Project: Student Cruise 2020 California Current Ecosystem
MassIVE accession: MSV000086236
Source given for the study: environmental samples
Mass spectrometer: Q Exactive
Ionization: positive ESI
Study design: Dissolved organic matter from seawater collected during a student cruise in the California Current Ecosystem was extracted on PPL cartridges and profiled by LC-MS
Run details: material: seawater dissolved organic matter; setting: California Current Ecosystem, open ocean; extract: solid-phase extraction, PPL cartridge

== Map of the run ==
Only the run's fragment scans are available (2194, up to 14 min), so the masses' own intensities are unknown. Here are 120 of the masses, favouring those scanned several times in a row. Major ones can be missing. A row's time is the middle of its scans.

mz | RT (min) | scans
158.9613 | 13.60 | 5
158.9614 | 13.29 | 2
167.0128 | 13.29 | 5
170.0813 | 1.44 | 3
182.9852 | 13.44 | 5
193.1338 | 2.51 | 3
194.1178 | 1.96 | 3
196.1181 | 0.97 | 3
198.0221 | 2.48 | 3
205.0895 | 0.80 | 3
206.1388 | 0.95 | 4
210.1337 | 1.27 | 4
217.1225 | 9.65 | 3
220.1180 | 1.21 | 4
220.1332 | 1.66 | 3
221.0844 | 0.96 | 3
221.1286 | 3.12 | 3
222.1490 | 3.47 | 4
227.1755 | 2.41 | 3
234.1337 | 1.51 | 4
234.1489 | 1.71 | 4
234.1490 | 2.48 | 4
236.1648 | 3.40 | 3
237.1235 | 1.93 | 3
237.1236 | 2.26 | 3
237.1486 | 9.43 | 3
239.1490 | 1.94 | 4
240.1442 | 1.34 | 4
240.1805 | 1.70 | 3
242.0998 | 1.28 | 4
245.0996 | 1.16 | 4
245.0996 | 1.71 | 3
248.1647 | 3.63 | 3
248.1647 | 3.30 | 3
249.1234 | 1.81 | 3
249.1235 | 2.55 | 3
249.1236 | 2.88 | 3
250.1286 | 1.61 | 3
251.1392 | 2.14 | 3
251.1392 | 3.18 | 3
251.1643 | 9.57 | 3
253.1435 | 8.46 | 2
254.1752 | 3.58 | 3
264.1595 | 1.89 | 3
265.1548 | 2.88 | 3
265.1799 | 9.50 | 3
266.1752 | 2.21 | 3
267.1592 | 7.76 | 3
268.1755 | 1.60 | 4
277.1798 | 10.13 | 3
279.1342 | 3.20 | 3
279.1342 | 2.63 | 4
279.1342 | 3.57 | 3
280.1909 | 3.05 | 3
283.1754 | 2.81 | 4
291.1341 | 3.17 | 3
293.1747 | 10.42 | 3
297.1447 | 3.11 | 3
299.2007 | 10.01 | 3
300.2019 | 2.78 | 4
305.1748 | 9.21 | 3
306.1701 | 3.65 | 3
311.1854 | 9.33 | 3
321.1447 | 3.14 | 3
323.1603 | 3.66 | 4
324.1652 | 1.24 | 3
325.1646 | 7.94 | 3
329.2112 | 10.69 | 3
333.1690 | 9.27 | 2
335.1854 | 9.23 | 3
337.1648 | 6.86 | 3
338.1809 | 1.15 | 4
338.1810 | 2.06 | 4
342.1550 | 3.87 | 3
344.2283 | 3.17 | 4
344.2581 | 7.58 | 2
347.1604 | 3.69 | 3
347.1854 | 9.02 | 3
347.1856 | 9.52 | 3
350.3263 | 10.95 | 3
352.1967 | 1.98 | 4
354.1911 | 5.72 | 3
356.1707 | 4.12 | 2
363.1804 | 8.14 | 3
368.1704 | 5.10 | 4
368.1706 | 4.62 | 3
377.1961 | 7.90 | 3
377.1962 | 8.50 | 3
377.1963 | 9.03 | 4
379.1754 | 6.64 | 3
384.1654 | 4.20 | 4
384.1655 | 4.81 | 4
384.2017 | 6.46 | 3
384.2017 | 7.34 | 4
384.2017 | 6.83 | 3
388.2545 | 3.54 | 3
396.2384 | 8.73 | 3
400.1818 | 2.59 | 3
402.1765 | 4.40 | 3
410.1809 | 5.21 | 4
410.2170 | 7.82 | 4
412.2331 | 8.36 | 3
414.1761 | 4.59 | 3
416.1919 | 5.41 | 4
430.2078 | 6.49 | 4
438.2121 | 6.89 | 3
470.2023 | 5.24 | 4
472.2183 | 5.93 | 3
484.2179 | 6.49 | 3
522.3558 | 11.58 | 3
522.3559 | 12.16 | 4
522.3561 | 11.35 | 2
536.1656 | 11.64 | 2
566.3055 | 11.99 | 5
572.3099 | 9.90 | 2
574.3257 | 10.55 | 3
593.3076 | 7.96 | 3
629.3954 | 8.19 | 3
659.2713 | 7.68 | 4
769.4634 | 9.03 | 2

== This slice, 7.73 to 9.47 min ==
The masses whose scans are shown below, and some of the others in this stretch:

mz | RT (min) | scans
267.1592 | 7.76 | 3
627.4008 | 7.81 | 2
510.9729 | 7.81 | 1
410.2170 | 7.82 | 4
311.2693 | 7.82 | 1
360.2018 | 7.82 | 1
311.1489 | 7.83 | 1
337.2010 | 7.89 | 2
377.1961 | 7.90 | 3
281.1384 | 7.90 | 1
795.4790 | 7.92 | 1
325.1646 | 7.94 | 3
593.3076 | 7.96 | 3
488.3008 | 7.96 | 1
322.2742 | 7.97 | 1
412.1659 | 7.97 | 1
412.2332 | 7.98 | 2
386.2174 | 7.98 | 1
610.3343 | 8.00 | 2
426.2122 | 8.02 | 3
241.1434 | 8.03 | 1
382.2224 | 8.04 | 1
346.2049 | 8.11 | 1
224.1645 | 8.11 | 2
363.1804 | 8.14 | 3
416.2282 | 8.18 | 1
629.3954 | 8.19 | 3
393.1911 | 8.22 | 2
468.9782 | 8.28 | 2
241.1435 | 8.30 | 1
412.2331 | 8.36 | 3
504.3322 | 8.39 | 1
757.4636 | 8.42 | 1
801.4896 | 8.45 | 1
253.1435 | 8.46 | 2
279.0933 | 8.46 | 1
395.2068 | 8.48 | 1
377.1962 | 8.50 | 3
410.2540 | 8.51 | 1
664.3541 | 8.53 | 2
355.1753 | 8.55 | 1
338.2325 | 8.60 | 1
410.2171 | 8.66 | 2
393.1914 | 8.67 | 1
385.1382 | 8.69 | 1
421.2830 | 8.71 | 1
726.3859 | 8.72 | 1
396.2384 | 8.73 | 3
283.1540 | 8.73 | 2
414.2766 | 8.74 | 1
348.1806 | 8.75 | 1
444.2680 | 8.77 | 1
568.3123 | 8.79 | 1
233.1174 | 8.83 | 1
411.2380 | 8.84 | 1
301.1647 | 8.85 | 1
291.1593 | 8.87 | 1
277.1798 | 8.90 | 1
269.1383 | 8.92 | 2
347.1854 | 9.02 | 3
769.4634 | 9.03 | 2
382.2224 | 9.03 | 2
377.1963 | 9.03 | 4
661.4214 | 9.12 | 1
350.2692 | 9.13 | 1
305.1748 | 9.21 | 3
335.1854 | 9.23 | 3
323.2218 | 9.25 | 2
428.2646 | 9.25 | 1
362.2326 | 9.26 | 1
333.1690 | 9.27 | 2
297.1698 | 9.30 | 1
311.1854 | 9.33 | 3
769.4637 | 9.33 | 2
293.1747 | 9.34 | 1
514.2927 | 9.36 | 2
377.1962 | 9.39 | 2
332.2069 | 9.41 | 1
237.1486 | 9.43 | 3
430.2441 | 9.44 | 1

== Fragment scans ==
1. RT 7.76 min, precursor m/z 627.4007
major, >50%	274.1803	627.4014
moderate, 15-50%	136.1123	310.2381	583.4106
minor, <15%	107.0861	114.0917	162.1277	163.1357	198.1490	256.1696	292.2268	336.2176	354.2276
Ion C36H55N2O7+, likely [M+H]+ of C36H54N2O7; structure open.
Fragment ions:
107.0861 C8H11+
114.0917 C6H12NO+
136.1123 C9H14N+
162.1277 C11H16N+
198.1490 C11H20NO2+
256.1696 C17H22NO+
274.1803 C17H24NO2+
310.2381 C18H32NO3+
336.2176 C19H30NO4+
354.2276 C19H32NO5+
627.4014 C36H55N2O7+ precursor

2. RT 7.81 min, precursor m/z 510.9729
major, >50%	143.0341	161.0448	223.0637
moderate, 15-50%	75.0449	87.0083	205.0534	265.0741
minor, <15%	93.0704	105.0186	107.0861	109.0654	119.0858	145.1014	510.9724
Low-mass fragments fit 161.0448 C6H9O5+, 119.0858 C9H11+, 109.0654 C7H9O+, 107.0861 C8H11+, 105.0186 C3H5O4+, 93.0704 C7H9+, 87.0083 C3H3O3+. No formula scored well. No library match.

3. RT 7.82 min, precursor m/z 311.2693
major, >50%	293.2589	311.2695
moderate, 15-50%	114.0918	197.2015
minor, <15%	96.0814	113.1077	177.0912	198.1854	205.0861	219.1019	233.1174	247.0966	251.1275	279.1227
Ion C18H35N2O2+, likely [M+H]+ of C18H34N2O2; structure open.
Ranked candidates for C18H34N2O2 [M+H]+:
1,8-diazacycloicosane-2,9-dione, O=C1CCCCCCCCCCCNC(=O)CCCCCN1, p=0.22
not listed, p=0.78
Fragment ions:
96.0814 C6H10N+
113.1077 C6H13N2+
114.0918 C6H12NO+
197.2015 C12H25N2+
198.1854 C12H24NO+
293.2589 C18H33N2O+ (H2O lost)
311.2695 C18H35N2O2+ precursor

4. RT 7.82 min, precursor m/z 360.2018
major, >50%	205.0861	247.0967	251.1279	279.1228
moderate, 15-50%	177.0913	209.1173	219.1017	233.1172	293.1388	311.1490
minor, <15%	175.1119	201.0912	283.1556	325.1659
Reads as calcium adduct ion (CaC12H33N4O4Na+).

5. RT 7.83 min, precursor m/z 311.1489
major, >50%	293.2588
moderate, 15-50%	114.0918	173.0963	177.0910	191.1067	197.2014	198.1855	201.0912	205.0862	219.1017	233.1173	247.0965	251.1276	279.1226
Ion C16H23O6+, likely [M+H]+ of C16H22O6; structure open.
Ranked candidates for C16H22O6 [M+H]+:
COC(=O)CCc1oc(CCCC(C)=O)c(C)c1C(=O)OC, p=0.14
trimethyl 6,7-dimethylidenecyclooctane-1,1,4-tricarboxylate, C=C1CC(C(=O)OC)CCC(C(=O)OC)(C(=O)OC)CC1=C, p=0.03
not listed, p=0.83
Fragment ions:
173.0963 C12H13O+
177.0910 C11H13O2+
191.1067 C12H15O2+
201.0912 C13H13O2+
205.0862 C12H13O3+
219.1017 C13H15O3+ (C3H8O3 lost)
233.1173 C14H17O3+ (C2H6O3 lost)
247.0965 C14H15O4+

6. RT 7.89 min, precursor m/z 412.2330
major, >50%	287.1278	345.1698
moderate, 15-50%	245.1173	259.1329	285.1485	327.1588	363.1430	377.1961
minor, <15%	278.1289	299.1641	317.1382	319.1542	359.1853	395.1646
Ion C21H34NO7+, likely [M+NH4]+ of C21H30O7; structure open.

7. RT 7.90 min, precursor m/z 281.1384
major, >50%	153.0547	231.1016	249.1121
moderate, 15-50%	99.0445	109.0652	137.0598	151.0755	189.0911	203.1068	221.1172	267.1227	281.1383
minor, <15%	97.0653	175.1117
Ion C15H21O5+, likely [M+H]+ of C15H20O5; structure open.
Fragment ions:
97.0653 C6H9O+
99.0445 C5H7O2+
109.0652 C7H9O+
137.0598 C8H9O2+
151.0755 C9H11O2+
153.0547 C8H9O3+
175.1117 C12H15O+
189.0911 C12H13O2+ (C3H8O3 lost)
203.1068 C13H15O2+ (C2H6O3 lost)
221.1172 C13H17O3+ (C2H4O2 lost)
231.1016 C14H15O3+
249.1121 C14H17O4+ (CH4O lost)
267.1227 C14H19O5+ (CH2 lost)
281.1383 C15H21O5+ precursor

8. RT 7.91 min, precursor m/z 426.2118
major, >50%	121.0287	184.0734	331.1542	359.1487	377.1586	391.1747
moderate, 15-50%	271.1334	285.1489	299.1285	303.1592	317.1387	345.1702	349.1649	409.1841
No formula scored well. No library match.

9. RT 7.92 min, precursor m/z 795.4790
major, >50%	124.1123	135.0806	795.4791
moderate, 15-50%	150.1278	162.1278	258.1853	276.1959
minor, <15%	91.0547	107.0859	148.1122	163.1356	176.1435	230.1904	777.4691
Low-mass fragments fit 162.1278 C11H16N+, 150.1278 C10H16N+, 148.1122 C10H14N+, 135.0806 C9H11O+, 124.1123 C8H14N+, 107.0859 C8H11+, 91.0547 C7H7+. No formula scored well. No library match.

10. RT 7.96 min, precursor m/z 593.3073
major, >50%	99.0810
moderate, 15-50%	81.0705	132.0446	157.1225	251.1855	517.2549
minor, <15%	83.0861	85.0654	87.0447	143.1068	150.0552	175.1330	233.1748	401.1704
Ion C30H45N2O10+, likely [M+H]+ of C30H44N2O10; structure open.
Fragment ions:
81.0705 C6H9+
83.0861 C6H11+
85.0654 C5H9O+
87.0447 C4H7O2+
99.0810 C6H11O+
132.0446 C8H6NO+
143.1068 C8H15O2+
150.0552 C8H8NO2+
157.1225 C9H17O2+
175.1330 C9H19O3+
233.1748 C12H25O4+
251.1855 C12H27O5+
401.1704 C18H27NO9+•
517.2549 C27H37N2O8+ (C3H8O2 lost)

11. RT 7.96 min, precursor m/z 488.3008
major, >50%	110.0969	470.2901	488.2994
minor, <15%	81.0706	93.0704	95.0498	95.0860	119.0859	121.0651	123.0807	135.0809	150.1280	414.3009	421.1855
Mass differences fit C2H2O3 to 414.3009. Low-mass fragments fit 150.1280 C10H16N+, 135.0809 C9H11O+, 123.0807 C8H11O+, 121.0651 C8H9O+, 119.0859 C9H11+, 110.0969 C7H12N+, 95.0860 C7H11+, 95.0498 C6H7O+, 93.0704 C7H9+, 81.0706 C6H9+. No formula scored well. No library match.

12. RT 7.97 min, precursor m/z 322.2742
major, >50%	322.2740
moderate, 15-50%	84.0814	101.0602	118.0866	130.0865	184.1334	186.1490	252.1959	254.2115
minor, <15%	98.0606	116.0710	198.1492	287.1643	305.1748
Ion C20H36NO2+, likely [M+H]+ of C20H35NO2; structure open.
Fragment ions:
84.0814 C5H10N+
98.0606 C5H8NO+
101.0602 C5H9O2+
116.0710 C5H10NO2+
118.0866 C5H12NO2+
130.0865 C6H12NO2+
184.1334 C10H18NO2+
186.1490 C10H20NO2+
198.1492 C11H20NO2+
252.1959 C15H26NO2+ (C5H10 lost)
254.2115 C15H28NO2+ (C5H8 lost)
322.2740 C20H36NO2+ precursor

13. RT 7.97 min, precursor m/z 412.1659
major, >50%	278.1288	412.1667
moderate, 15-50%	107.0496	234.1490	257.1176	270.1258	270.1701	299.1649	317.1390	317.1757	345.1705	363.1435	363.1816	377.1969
Likely Coelenteramide, O=C(Cc1ccc(O)cc1)Nc1ncc(-c2ccc(O)cc2)nc1Cc1ccccc1 or a close isomer (C25H21N3O3, [M+H]+).

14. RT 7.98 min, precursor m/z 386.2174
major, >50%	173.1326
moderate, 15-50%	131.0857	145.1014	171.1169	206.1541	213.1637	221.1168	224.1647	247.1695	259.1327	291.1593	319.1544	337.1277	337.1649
Composition C19H32NO7+; not identified further.
Fragment ions:
131.0857 C10H11+
171.1169 C13H15+
173.1326 C13H17+
206.1541 C13H20NO+
213.1637 C16H21+
224.1647 C13H22NO2+
247.1695 C16H23O2+
291.1593 C17H23O4+
319.1544 C18H23O5+
337.1649 C18H25O6+

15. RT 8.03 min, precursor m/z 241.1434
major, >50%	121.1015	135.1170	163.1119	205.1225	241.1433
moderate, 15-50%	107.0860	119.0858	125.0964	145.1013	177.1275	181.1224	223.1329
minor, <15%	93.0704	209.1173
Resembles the [M+H]+ spectrum of 12-hydroxyjasmonic acid (O=C(O)CC1CCC(=O)C1CC=CCCO, m/z 227.1278); the precursor differs by +CH2. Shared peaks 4, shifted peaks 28. Formula C13H20O4, [M+H]+. The formula is firmer than the structure.
Fragment ions:
93.0704 C7H9+
107.0860 C8H11+
119.0858 C9H11+
121.1015 C9H13+
135.1170 C10H15+
163.1119 C11H15O+ (C2H6O3 lost)
177.1275 C12H17O+ (CH2O2 + H2O lost)
181.1224 C11H17O2+ (C2H4O2 lost)
205.1225 C13H17O2+ (2 H2O lost)
209.1173 C12H17O3+ (CH4O lost)
223.1329 C13H19O3+ (H2O lost)
241.1433 C13H21O4+ precursor

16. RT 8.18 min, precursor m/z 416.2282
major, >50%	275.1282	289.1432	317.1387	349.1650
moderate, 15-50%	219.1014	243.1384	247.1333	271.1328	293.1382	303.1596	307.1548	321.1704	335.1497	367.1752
Ion C20H34NO8+, likely [M+NH4]+ of C20H30O8; structure open.
Fragment ions:
219.1014 C13H15O3+
271.1328 C17H19O3+
303.1596 C18H23O4+
307.1548 C17H23O5+
317.1387 C18H21O5+
321.1704 C18H25O5+
335.1497 C18H23O6+
349.1650 C19H25O6+
367.1752 C19H27O7+

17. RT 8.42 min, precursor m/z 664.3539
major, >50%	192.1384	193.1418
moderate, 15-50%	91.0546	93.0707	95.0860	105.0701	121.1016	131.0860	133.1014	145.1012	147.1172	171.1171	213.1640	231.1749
Composition C31H54NO14+; not identified further. Class: Glycerolipids.
Fragment ions:
91.0546 C7H7+
93.0707 C7H9+
95.0860 C7H11+
105.0701 C8H9+
121.1016 C9H13+
131.0860 C10H11+
147.1172 C11H15+
171.1171 C13H15+
192.1384 C12H18NO+
213.1640 C16H21+
231.1749 C16H23O+

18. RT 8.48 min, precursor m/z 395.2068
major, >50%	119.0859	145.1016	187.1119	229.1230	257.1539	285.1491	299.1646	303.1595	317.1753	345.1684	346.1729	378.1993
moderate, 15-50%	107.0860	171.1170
Ion C21H31O7+, likely [M+H]+ of C21H30O7; structure open.
Fragment ions:
107.0860 C8H11+
119.0859 C9H11+
171.1170 C13H15+
187.1119 C13H15O+
229.1230 C15H17O2+
257.1539 C17H21O2+
285.1491 C18H21O3+
299.1646 C19H23O3+
303.1595 C18H23O4+ (C3H8O3 lost)
317.1753 C19H25O4+ (C2H6O3 lost)

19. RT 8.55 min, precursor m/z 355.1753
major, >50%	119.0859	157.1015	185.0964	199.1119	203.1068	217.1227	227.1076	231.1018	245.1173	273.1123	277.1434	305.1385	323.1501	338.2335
Ion C18H27O7+, likely [M+H]+ of C18H26O7; structure open.
Fragment ions:
119.0859 C9H11+
157.1015 C12H13+
185.0964 C13H13O+
203.1068 C13H15O2+
217.1227 C14H17O2+
227.1076 C15H15O2+
245.1173 C15H17O3+
273.1123 C16H17O4+
305.1385 C17H21O5+
323.1501 C17H23O6+ (CH4O lost)

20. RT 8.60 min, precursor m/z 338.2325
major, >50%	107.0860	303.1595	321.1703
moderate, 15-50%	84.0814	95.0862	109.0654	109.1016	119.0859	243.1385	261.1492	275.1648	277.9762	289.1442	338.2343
Best ion formula, uncertain: C19H32NO4+.
Fragment ions:
95.0862 C7H11+
107.0860 C8H11+
109.0654 C7H9O+
109.1016 C8H13+
119.0859 C9H11+
243.1385 C16H19O2+
261.1492 C16H21O3+
275.1648 C17H23O3+
338.2343 C19H32NO4+ precursor

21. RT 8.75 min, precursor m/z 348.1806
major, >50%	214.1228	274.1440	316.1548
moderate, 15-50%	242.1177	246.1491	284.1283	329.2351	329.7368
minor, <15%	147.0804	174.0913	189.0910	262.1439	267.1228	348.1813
Ion C19H26NO5+, likely [M+H]+ of C19H25NO5; structure open.
Fragment ions:
147.0804 C10H11O+
174.0913 C11H12NO+
189.0910 C12H13O2+
214.1228 C14H16NO+
242.1177 C15H16NO2+
246.1491 C15H20NO2+
262.1439 C15H20NO3+ (C4H6O2 lost)
267.1228 C14H19O5+ (C5H7N lost)
274.1440 C16H20NO3+ (C3H6O2 lost)
284.1283 C17H18NO3+
316.1548 C18H22NO4+ (CH4O lost)
348.1813 C19H26NO5+ precursor

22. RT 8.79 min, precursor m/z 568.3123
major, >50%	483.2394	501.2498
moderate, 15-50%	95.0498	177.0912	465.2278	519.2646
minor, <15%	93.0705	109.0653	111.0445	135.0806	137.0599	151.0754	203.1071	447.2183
Ion C29H46NO10+, likely [M+NH4]+ of C29H42O10; structure open.
Fragment ions:
93.0705 C7H9+
95.0498 C6H7O+
109.0653 C7H9O+
111.0445 C6H7O2+
135.0806 C9H11O+
137.0599 C8H9O2+
151.0754 C9H11O2+
177.0912 C11H13O2+
203.1071 C13H15O2+
465.2278 C28H33O6+
483.2394 C28H35O7+
501.2498 C28H37O8+

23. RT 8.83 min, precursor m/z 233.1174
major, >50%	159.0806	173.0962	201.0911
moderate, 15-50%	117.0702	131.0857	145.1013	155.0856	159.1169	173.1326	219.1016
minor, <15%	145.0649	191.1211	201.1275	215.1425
Composition C14H17O3+; not identified further.
Fragment ions:
117.0702 C9H9+
131.0857 C10H11+
145.0649 C10H9O+ (C4H8O2 lost)
155.0856 C12H11+ (C2H6O3 lost)
159.0806 C11H11O+ (C3H6O2 lost)
159.1169 C12H15+ (C2H2O3 lost)
173.0962 C12H13O+ (C2H4O2 lost)
201.0911 C13H13O2+ (CH4O lost)
219.1016 C13H15O3+ (CH2 lost)

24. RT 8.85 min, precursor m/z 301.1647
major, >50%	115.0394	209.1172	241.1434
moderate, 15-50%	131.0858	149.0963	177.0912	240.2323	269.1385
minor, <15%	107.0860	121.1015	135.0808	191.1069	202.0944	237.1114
Ion C15H25O6+, likely [M+H]+ of C15H24O6; structure open.
Fragment ions:
107.0860 C8H11+
115.0394 C5H7O3+
121.1015 C9H13+
131.0858 C10H11+
135.0808 C9H11O+
149.0963 C10H13O+
191.1069 C12H15O2+
209.1172 C12H17O3+ (C3H8O3 lost)
241.1434 C13H21O4+ (C2H4O2 lost)
269.1385 C14H21O5+ (CH4O lost)

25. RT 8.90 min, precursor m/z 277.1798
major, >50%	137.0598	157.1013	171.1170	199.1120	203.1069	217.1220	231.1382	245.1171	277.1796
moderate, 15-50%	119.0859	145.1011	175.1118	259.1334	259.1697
Composition C17H25O3+; not identified further.
Fragment ions:
119.0859 C9H11+
137.0598 C8H9O2+
157.1013 C12H13+
171.1170 C13H15+
175.1118 C12H15O+
199.1120 C14H15O+
203.1069 C13H15O2+ (C4H10O lost)
231.1382 C15H19O2+ (C2H6O lost)
259.1697 C17H23O2+ (H2O lost)
277.1796 C17H25O3+ precursor

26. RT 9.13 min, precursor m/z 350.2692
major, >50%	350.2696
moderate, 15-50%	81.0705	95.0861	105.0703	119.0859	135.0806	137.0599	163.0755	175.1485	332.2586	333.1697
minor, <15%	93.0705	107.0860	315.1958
Composition C21H36NO3+; not identified further.
Fragment ions:
81.0705 C6H9+
93.0705 C7H9+
95.0861 C7H11+
105.0703 C8H9+
107.0860 C8H11+
119.0859 C9H11+
135.0806 C9H11O+
137.0599 C8H9O2+
163.0755 C10H11O2+
175.1485 C13H19+
332.2586 C21H34NO2+ (H2O lost)
350.2696 C21H36NO3+ precursor

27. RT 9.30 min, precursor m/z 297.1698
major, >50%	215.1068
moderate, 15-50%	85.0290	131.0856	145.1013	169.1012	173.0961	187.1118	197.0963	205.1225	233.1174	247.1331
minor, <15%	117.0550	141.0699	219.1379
Ion C16H25O5+, likely [M+H]+ of C16H24O5; structure open.
Fragment ions:
85.0290 C4H5O2+
117.0550 C5H9O3+
131.0856 C10H11+
141.0699 C11H9+
169.1012 C13H13+
187.1118 C13H15O+
197.0963 C14H13O+
205.1225 C13H17O2+ (C3H8O3 lost)
215.1068 C14H15O2+
219.1379 C14H19O2+ (C2H6O3 lost)
233.1174 C14H17O3+
247.1331 C15H19O3+

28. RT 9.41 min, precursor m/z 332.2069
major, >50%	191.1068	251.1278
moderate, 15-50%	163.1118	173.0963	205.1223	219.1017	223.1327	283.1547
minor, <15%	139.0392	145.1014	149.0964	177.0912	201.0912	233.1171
Ion C16H30NO6+, likely [M+NH4]+ of C16H26O6; structure open.
Fragment ions:
139.0392 C7H7O3+
149.0964 C10H13O+
163.1118 C11H15O+
173.0963 C12H13O+
177.0912 C11H13O2+
201.0912 C13H13O2+
205.1223 C13H17O2+
219.1017 C13H15O3+
223.1327 C13H19O3+
233.1171 C14H17O3+
251.1278 C14H19O4+
283.1547 C15H23O5+

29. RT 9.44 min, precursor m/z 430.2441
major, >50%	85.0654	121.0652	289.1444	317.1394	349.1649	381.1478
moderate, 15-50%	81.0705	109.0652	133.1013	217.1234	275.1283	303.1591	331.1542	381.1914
Composition C21H36NO8+; not identified further.
Fragment ions:
81.0705 C6H9+
85.0654 C5H9O+
109.0652 C7H9O+
121.0652 C8H9O+
217.1234 C14H17O2+
303.1591 C18H23O4+
317.1394 C18H21O5+
331.1542 C19H23O5+
349.1649 C19H25O6+
381.1914 C20H29O7+

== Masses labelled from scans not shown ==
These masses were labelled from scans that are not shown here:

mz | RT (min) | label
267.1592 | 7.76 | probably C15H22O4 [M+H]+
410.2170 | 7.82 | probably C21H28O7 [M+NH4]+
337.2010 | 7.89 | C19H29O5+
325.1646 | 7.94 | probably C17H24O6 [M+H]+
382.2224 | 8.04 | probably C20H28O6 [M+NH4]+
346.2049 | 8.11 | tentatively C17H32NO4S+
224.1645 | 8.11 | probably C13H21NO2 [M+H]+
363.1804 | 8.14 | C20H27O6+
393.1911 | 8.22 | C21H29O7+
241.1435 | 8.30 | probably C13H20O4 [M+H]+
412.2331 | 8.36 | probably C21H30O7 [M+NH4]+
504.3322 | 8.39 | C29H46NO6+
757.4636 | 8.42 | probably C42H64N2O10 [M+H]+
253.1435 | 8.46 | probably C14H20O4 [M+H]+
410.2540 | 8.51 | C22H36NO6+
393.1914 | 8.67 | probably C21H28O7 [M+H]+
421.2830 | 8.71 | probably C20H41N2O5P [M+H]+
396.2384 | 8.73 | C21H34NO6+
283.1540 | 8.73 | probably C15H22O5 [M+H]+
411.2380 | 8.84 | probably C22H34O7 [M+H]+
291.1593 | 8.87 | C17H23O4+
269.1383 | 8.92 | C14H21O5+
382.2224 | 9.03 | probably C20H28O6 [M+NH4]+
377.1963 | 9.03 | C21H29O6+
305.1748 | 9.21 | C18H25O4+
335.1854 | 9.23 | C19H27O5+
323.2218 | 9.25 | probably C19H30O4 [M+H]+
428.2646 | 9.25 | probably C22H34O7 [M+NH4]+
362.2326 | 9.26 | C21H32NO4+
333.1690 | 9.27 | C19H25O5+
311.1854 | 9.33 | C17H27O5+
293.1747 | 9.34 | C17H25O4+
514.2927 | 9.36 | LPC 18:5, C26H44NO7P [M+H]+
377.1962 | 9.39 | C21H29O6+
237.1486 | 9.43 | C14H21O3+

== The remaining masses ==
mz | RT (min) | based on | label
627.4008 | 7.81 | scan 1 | probably C36H54N2O7 [M+H]+
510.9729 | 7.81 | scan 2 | not assigned
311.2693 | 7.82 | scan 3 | probably C18H34N2O2 [M+H]+
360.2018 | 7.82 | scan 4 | probably a calcium adduct ion
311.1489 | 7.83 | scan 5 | probably C16H22O6 [M+H]+
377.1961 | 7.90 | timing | probably [M+H-H2O]+ of the molecule that gives 412.2332 (C21H30O7)
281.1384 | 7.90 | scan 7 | probably C15H20O5 [M+H]+
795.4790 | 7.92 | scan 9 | not assigned
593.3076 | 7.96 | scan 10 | probably C30H44N2O10 [M+H]+
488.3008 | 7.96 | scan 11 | not assigned
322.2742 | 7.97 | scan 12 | probably C20H35NO2 [M+H]+
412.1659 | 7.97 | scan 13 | likely Coelenteramide or an isomer, C25H21N3O3 [M+H]+
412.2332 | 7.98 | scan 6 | probably C21H30O7 [M+NH4]+
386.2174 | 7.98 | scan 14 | C19H32NO7+
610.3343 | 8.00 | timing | probably [M+NH4]+ of the molecule that gives 593.3076 (C30H44N2O10)
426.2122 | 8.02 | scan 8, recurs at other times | not assigned (perhaps background, or a peak's tail)
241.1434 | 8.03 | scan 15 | probably C13H20O4 [M+H]+
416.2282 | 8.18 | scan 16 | probably C20H30O8 [M+NH4]+
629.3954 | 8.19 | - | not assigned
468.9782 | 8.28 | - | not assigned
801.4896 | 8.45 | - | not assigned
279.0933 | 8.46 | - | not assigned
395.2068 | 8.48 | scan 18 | probably C21H30O7 [M+H]+
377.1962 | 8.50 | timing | probably [M+H-H2O]+ of the molecule that gives 395.2068 (C21H30O7)
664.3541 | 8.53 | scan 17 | C31H54NO14+
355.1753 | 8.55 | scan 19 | probably C18H26O7 [M+H]+
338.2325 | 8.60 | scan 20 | tentatively C19H32NO4+
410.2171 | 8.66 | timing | probably [M+NH4]+ of the molecule that gives 393.1914 (C21H28O7)
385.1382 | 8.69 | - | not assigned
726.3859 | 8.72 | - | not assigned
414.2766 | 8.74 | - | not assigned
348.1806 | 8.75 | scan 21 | probably C19H25NO5 [M+H]+
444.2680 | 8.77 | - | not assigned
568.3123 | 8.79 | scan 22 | probably C29H42O10 [M+NH4]+
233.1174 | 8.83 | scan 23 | C14H17O3+
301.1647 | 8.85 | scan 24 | probably C15H24O6 [M+H]+
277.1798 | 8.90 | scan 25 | C17H25O3+
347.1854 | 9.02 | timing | probably [M+H-H2O]+ of the molecule that gives 382.2224 (C20H28O6)
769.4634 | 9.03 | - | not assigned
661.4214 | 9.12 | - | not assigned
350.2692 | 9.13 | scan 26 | C21H36NO3+
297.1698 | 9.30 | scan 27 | probably C16H24O5 [M+H]+
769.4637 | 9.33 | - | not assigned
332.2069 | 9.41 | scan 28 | probably C16H26O6 [M+NH4]+
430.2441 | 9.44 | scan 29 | C21H36NO8+

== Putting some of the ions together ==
- At 7.96 min, 2 masses probably come from one molecule, C30H44N2O10: 593.3076 [M+H]+ and 610.3343 [M+NH4]+.
- At 7.98 min, 2 masses probably come from one molecule, C21H30O7: 412.2332 [M+NH4]+ and 377.1961 [M+H-H2O]+.
- At 8.48 min, 2 masses probably come from one molecule, C21H30O7: 395.2068 [M+H]+ and 377.1962 [M+H-H2O]+.
- At 8.67 min, 2 masses probably come from one molecule, C21H28O7: 393.1914 [M+H]+ and 410.2171 [M+NH4]+.
- At 9.03 min, 2 masses probably come from one molecule, C20H28O6: 382.2224 [M+NH4]+ and 347.1854 [M+H-H2O]+.